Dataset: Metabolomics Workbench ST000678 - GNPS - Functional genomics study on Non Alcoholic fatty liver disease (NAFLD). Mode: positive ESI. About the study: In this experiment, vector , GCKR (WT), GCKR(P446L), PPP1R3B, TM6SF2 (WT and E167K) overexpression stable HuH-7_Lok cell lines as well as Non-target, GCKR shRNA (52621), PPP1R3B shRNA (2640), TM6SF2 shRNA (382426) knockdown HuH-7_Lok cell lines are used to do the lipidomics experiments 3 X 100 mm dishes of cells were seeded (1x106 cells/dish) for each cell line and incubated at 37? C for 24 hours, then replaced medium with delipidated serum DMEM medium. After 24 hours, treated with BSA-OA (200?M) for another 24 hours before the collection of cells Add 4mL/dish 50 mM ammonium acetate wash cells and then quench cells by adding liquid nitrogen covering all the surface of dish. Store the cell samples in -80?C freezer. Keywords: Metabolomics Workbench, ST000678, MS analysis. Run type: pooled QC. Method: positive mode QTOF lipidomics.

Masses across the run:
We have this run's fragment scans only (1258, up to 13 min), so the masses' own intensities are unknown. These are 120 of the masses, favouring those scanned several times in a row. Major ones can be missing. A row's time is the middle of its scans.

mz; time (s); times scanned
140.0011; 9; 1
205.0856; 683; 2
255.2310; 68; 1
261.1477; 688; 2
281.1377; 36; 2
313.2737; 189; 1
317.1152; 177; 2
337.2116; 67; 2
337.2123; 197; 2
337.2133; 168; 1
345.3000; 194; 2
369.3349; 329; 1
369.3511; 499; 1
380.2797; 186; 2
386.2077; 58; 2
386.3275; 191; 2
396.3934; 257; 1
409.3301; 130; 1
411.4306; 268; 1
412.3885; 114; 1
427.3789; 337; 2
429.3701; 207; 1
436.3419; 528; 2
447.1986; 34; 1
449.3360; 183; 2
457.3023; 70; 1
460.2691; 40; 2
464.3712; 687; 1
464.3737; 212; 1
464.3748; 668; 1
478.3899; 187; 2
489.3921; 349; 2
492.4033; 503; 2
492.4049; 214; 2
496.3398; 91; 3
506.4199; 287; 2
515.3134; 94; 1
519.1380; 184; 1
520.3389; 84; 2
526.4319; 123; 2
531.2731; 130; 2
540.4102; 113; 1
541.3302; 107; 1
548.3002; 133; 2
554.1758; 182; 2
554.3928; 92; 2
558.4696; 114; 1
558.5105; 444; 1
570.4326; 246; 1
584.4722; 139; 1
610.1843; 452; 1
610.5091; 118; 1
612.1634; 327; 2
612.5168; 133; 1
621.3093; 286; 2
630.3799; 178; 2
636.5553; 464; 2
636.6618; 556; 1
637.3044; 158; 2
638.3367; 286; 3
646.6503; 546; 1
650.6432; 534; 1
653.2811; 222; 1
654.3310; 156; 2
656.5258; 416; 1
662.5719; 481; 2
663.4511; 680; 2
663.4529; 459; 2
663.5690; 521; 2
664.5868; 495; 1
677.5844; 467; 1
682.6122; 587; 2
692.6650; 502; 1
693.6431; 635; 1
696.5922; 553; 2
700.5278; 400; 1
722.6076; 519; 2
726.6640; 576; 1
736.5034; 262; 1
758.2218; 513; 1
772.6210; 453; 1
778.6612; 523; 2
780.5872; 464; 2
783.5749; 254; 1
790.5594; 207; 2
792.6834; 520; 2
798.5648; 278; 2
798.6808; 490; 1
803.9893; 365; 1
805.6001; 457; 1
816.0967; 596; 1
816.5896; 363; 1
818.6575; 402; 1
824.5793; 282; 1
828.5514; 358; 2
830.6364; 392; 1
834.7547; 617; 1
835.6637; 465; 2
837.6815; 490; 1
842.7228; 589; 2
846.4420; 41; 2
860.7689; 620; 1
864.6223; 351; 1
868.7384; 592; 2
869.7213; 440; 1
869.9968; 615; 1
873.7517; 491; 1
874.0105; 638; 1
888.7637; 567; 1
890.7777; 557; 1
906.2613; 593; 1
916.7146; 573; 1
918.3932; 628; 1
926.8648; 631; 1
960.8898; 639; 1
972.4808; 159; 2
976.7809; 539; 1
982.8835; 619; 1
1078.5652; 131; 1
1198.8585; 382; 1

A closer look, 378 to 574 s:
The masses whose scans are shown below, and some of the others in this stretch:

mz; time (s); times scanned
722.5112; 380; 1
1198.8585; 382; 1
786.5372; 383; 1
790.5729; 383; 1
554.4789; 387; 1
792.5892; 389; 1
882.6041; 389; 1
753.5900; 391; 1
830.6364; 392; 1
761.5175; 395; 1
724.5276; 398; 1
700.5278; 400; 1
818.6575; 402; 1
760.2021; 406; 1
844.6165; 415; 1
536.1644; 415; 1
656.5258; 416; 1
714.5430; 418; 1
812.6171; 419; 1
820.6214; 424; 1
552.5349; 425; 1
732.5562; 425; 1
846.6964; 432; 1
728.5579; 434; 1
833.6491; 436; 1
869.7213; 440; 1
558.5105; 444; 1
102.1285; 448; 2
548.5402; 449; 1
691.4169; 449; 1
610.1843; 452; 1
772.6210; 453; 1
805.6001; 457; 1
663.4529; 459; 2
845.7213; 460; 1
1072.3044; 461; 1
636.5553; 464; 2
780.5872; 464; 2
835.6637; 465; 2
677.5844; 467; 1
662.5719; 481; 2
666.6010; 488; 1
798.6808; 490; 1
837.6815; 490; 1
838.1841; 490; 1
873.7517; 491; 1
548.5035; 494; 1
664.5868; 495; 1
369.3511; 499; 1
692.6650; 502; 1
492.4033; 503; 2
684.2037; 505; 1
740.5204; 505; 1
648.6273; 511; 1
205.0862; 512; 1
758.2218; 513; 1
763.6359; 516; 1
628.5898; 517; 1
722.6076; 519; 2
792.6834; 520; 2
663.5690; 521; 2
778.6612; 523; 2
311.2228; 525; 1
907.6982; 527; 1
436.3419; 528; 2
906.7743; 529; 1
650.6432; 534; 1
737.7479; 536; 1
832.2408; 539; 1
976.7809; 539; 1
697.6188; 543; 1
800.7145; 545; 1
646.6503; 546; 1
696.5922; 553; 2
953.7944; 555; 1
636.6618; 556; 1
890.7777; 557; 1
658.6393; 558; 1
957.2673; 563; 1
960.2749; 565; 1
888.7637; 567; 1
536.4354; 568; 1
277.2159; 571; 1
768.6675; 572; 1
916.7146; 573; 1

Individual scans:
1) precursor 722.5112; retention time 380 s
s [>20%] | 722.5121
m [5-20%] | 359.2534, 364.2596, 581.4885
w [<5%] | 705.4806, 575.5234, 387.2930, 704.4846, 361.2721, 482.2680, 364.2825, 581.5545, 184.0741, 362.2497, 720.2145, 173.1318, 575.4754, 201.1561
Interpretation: Ion formula C41H73NO7P+; adduct and structure open.

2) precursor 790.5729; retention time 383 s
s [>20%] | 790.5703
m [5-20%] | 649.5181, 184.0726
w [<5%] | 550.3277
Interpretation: Likely the lipid PC O-38:7 (C46H80NO7P, [M+H]+). (p = 0.86).
Peak formulas, by exact mass:
184.0726 C5H15NO4P+
790.5703 C46H81NO7P+ (precursor)

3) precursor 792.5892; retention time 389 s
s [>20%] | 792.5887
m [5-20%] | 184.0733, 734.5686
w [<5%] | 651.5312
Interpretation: Ion C46H83NO7P+, likely [M+H]+ of C46H82NO7P; structure open. (p = 0.84). Likely class: Glycerophospholipids.
Peak formulas, by exact mass:
184.0733 C5H15NO4P+
792.5887 C46H83NO7P+ (precursor)

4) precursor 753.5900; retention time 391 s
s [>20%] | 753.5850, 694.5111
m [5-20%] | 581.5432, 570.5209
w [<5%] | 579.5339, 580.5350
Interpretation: Likely the lipid SM 36:1;O2 (C41H83N2O6P, [M+Na]+). A better scan would help confirm this. (p = 0.74).
Peak formulas, by exact mass:
694.5111 C38H74NNaO6P+
753.5850 C41H83N2NaO6P+ (precursor)

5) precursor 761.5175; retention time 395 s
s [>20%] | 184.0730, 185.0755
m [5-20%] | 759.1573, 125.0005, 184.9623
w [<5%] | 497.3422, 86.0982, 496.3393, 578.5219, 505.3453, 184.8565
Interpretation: Likely the lipid SM 38:8;O3 (C43H73N2O7P, [M+H]+). (p = 0.75).
Peak formulas, by exact mass:
125.0005 C2H6O4P+
184.0730 C5H15NO4P+

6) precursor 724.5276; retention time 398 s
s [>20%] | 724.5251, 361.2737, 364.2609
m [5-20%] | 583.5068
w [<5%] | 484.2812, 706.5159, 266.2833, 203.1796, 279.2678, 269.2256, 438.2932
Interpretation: A weak lead: PE O-36:5, C41H74NO7P, [M+H]+. (p = 0.59).
Peak formulas, by exact mass:
203.1796 C15H23+
266.2833 C18H36N+
279.2678 C19H35O+
361.2737 C23H37O3+
364.2609 C18H39NO4P+
484.2812 C25H43NO6P+
583.5068 C39H67O3+
706.5159 C41H73NO6P+
724.5251 C41H75NO7P+ (precursor)

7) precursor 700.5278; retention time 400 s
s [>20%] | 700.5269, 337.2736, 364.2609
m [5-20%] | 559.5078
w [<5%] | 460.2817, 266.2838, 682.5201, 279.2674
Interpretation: A weak lead: PE O-34:3, C39H74NO7P, [M+H]+. (p = 0.58).
Peak formulas, by exact mass:
266.2838 C18H36N+
337.2736 C21H37O3+
364.2609 C18H39NO4P+
460.2817 C23H43NO6P+
559.5078 C37H67O3+
682.5201 C39H73NO6P+
700.5269 C39H75NO7P+ (precursor)

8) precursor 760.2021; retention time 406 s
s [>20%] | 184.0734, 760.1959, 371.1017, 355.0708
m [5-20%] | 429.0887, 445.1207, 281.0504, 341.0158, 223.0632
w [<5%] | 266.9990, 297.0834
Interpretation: Likely siloxane background ion. A better scan would help confirm this. (p = 0.93)

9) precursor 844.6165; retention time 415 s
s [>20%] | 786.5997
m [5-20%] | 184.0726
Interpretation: Ion formula probably C48H88NNaO7P+. Another ion of the same compound would help confirm this.

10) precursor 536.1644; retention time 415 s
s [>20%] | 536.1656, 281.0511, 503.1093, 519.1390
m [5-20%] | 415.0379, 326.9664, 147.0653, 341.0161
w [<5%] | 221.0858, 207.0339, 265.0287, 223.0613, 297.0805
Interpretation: Likely siloxane background ion. (p = 0.95)

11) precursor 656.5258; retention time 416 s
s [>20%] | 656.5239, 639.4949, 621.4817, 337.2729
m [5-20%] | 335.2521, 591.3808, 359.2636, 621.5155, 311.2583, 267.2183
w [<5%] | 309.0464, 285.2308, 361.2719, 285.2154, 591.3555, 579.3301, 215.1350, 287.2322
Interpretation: Ion formula probably C41H70NO5+.
Peak formulas, by exact mass:
311.2583 C19H35O3+
337.2729 C21H37O3+
361.2719 C23H37O3+
639.4949 C41H67O5+
656.5239 C41H70NO5+ (precursor)

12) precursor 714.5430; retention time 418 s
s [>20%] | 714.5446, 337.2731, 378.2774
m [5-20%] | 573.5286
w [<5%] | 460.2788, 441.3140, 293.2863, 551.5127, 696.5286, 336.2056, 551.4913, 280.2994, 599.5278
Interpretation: Ion formula probably C40H77NO7P+.
Peak formulas, by exact mass:
337.2731 C21H37O3+
441.3140 C25H46O4P+
696.5286 C40H75NO6P+
714.5446 C40H77NO7P+ (precursor)

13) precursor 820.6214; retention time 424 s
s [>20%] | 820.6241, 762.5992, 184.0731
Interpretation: Ion formula probably C48H87NO7P+. A better scan would help confirm this.

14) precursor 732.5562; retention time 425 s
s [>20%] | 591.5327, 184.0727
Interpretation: Ion formula C40H79NO8P+; adduct and structure open. (p = 0.94). Likely class: Glycerophospholipids.
Peak formulas, by exact mass:
184.0727 C5H15NO4P+
591.5327 C38H71O4+

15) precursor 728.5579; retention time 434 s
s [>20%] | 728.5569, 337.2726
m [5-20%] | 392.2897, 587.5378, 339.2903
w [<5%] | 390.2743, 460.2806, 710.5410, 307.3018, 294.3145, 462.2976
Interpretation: A weak lead: PE O-36:3, C41H78NO7P, [M+H]+. (p = 0.52).
Peak formulas, by exact mass:
337.2726 C21H37O3+
339.2903 C21H39O3+
390.2743 C20H41NO4P+
392.2897 C24H40O4+•
460.2806 C23H43NO6P+
587.5378 C39H71O3+
728.5569 C41H79NO7P+ (precursor)

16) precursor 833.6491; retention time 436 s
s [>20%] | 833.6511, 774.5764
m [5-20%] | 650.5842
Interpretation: [M+Na]+ of SM 42:3;O2, C47H91N2O6P. (p = 1.00).
Peak formulas, by exact mass:
774.5764 C44H82NNaO6P+
833.6511 C47H91N2NaO6P+ (precursor)

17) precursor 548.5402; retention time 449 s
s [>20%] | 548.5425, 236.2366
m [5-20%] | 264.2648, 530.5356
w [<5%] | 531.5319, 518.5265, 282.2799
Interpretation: Ion formula C36H70NO2+; adduct and structure open. Another ion of the same compound would help confirm this.

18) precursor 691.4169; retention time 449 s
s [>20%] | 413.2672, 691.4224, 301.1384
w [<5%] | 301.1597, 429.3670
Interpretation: Ion formula probably C40H60NaO8+. (p = 0.69).
Peak formulas, by exact mass:
301.1597 C22H21O+
691.4224 C40H60NaO8+ (precursor)

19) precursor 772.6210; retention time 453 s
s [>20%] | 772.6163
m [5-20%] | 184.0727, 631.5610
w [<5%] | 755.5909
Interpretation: Ion C44H87NO7P+, likely [M+H]+ of C44H86NO7P; structure open. (p = 0.84). Likely class: Glycerophospholipids.
Peak formulas, by exact mass:
184.0727 C5H15NO4P+
755.5909 C44H84O7P+
772.6163 C44H87NO7P+ (precursor)

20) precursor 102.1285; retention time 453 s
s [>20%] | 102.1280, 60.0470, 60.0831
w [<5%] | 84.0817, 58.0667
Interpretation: Ion formula probably C6H16N+.

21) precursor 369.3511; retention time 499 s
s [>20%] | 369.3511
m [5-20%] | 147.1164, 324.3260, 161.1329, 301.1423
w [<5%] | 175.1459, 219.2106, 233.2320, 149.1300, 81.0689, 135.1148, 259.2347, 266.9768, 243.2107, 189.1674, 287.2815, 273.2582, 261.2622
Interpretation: Ion formula C27H45+; adduct and structure open.

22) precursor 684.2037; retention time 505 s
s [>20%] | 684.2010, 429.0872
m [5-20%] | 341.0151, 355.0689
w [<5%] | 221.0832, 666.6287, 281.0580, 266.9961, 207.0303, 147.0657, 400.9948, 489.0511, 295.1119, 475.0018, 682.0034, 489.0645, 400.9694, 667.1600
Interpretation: Likely siloxane background ion. (p = 0.95)

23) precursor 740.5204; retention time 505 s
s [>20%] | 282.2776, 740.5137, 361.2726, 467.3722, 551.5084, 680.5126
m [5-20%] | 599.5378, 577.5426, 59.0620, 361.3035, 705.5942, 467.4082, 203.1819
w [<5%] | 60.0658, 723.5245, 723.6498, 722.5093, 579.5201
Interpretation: Ion C41H75NO8P+, likely [M+H]+ of C41H74NO8P; structure open. (p = 0.76). Likely class: Glycerophospholipids.
Peak formulas, by exact mass:
282.2776 C18H36NO+
361.2726 C23H37O3+
467.3722 C28H51O5+
467.4082 C29H55O4+
551.5084 C38H65NO+•
599.5378 C40H71O3+
740.5137 C41H75NO8P+ (precursor)
Structure candidates for C41H74NO8P [M+H]+, most likely first:
0.52 CCC=CCC=CCC=CCC=CCCCCCCC(=O)OCC(O)COP(=O)(O)OCCNC(=O)CCCCCCCCCCCCCCC
0.48 something else

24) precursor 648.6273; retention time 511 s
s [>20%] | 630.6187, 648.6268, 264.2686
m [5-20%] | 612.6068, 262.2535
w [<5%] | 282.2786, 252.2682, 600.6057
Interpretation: A weak lead: Cer 42:2;O2, C42H81NO3, [M+H]+. (p = 0.55).
Peak formulas, by exact mass:
262.2535 C18H32N+
264.2686 C18H34N+
282.2786 C18H36NO+
612.6068 C42H78NO+
630.6187 C42H80NO2+
648.6268 C42H82NO3+ (precursor)

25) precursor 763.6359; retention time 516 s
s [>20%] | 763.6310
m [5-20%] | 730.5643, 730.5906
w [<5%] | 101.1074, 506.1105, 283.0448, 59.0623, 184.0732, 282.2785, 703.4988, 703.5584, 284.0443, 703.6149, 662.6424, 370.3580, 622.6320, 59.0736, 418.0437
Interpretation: Precursor loses C2H4O2 to 703.6149. Small ions: 101.1074 C5H13N2+.

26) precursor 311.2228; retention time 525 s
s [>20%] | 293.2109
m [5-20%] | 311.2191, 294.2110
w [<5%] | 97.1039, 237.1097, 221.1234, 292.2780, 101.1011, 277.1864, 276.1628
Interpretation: Ranked ion formulas (unconfirmed): C18H31O4+ 0.48.

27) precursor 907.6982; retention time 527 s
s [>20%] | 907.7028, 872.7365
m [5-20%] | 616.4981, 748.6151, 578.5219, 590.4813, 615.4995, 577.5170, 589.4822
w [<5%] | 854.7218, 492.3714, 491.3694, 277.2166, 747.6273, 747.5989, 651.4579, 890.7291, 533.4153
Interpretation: Ion formula C55H96NaO8+; adduct and structure open. Another ion of the same compound would help confirm this.

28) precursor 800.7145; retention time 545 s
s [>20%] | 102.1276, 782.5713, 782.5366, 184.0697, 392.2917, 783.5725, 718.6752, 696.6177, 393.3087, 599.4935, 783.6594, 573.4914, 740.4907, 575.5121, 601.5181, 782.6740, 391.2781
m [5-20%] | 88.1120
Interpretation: Small ions: 102.1276 C6H16N+, 88.1120 C5H14N+.

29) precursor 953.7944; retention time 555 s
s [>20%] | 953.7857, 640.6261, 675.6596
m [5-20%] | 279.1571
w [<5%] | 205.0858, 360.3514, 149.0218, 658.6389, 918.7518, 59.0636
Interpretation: Ion formula probably C59H105N2O7+. Another ion of the same compound would help confirm this. (p = 0.63).
Peak formulas, by exact mass:
205.0858 C12H13O3+
918.7518 C59H100NO6+
953.7857 C59H105N2O7+ (precursor)

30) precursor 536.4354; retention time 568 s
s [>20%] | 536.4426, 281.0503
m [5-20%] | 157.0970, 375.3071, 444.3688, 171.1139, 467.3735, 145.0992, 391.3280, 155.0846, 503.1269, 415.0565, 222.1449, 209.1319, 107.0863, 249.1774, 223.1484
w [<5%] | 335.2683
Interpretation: Small ions: 155.0846 C12H11+, 107.0863 C8H11+.

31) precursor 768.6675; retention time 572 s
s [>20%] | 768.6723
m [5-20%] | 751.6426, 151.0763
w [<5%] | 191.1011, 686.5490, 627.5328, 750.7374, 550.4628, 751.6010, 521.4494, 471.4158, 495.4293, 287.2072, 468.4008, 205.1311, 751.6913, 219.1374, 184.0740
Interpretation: Precursor loses NH3 to 751.6426.

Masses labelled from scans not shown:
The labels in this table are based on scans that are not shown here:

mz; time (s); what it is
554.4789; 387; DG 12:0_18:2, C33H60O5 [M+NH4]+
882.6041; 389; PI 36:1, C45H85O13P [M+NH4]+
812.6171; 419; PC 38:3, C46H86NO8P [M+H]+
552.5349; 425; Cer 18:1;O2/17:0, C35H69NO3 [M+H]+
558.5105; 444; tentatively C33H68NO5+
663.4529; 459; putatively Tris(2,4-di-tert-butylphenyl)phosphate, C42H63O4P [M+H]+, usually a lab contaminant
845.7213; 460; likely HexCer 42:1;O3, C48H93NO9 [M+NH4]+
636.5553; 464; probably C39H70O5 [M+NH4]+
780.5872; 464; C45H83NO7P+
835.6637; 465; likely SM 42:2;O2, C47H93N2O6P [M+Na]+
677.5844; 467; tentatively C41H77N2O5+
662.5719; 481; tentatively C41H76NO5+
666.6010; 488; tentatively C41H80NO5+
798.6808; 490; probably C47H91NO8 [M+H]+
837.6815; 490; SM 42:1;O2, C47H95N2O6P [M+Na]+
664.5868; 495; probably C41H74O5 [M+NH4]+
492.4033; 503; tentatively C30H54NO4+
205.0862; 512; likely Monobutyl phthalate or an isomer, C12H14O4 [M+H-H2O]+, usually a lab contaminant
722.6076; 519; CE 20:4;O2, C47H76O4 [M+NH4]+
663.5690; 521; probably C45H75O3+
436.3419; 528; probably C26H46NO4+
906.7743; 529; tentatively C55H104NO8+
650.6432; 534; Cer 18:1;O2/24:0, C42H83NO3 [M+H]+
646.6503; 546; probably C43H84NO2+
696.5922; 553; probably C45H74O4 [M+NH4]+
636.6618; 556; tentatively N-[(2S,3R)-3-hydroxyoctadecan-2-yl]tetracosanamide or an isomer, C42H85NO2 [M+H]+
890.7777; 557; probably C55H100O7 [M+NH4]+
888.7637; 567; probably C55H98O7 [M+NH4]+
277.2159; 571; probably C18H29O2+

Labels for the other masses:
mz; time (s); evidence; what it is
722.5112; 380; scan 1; probably C41H73NO7P+
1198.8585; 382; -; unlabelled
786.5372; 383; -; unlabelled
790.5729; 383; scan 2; likely PC O-38:7, C46H80NO7P [M+H]+
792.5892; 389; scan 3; probably C46H82NO7P [M+H]+
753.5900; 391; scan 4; likely SM 36:1;O2, C41H83N2O6P [M+Na]+
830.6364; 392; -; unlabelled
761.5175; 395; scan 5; likely SM 38:8;O3, C43H73N2O7P [M+H]+
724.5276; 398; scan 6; tentatively PE O-36:5, C41H74NO7P [M+H]+
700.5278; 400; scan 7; tentatively PE O-34:3, C39H74NO7P [M+H]+
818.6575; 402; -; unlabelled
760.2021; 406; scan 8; probably a siloxane background ion
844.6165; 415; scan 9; tentatively C48H88NNaO7P+
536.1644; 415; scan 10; probably a siloxane background ion
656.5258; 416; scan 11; tentatively C41H70NO5+
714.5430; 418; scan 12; tentatively C40H77NO7P+
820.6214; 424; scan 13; tentatively C48H87NO7P+
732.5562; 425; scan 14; C40H79NO8P+
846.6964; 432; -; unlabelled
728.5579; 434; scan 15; tentatively PE O-36:3, C41H78NO7P [M+H]+
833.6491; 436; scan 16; SM 42:3;O2, C47H91N2O6P [M+Na]+
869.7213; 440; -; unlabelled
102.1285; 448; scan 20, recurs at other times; tentatively C6H16N+ (perhaps background, or a peak's tail)
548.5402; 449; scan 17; probably C36H70NO2+
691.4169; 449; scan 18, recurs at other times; tentatively C40H60NaO8+ (perhaps background, or a peak's tail)
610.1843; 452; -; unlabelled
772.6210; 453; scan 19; probably C44H86NO7P [M+H]+
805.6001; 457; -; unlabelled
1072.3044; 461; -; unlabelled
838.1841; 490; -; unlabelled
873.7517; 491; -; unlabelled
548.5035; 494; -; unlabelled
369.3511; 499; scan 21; probably C27H45+
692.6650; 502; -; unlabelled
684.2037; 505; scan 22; probably a siloxane background ion
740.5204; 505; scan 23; probably C41H74NO8P [M+H]+
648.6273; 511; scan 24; tentatively Cer 42:2;O2, C42H81NO3 [M+H]+
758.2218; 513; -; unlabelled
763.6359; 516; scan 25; unlabelled
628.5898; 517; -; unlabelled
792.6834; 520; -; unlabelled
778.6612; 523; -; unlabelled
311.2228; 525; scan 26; unlabelled
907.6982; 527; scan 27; probably C55H96NaO8+
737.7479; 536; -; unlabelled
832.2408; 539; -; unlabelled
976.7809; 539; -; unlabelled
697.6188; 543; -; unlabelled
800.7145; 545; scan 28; unlabelled
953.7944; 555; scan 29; tentatively C59H105N2O7+
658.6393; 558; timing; probably [M+Na]+ of the molecule that gives 636.6618 (C42H85NO2)
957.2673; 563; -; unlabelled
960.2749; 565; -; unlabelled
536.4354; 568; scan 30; unlabelled
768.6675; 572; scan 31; unlabelled
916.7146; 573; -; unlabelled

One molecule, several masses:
- At 556 s, 2 masses probably come from one molecule, tentatively N-[(2S,3R)-3-hydroxyoctadecan-2-yl]tetracosanamide or an isomer (C42H85NO2): 636.6618 [M+H]+ and 658.6393 [M+Na]+.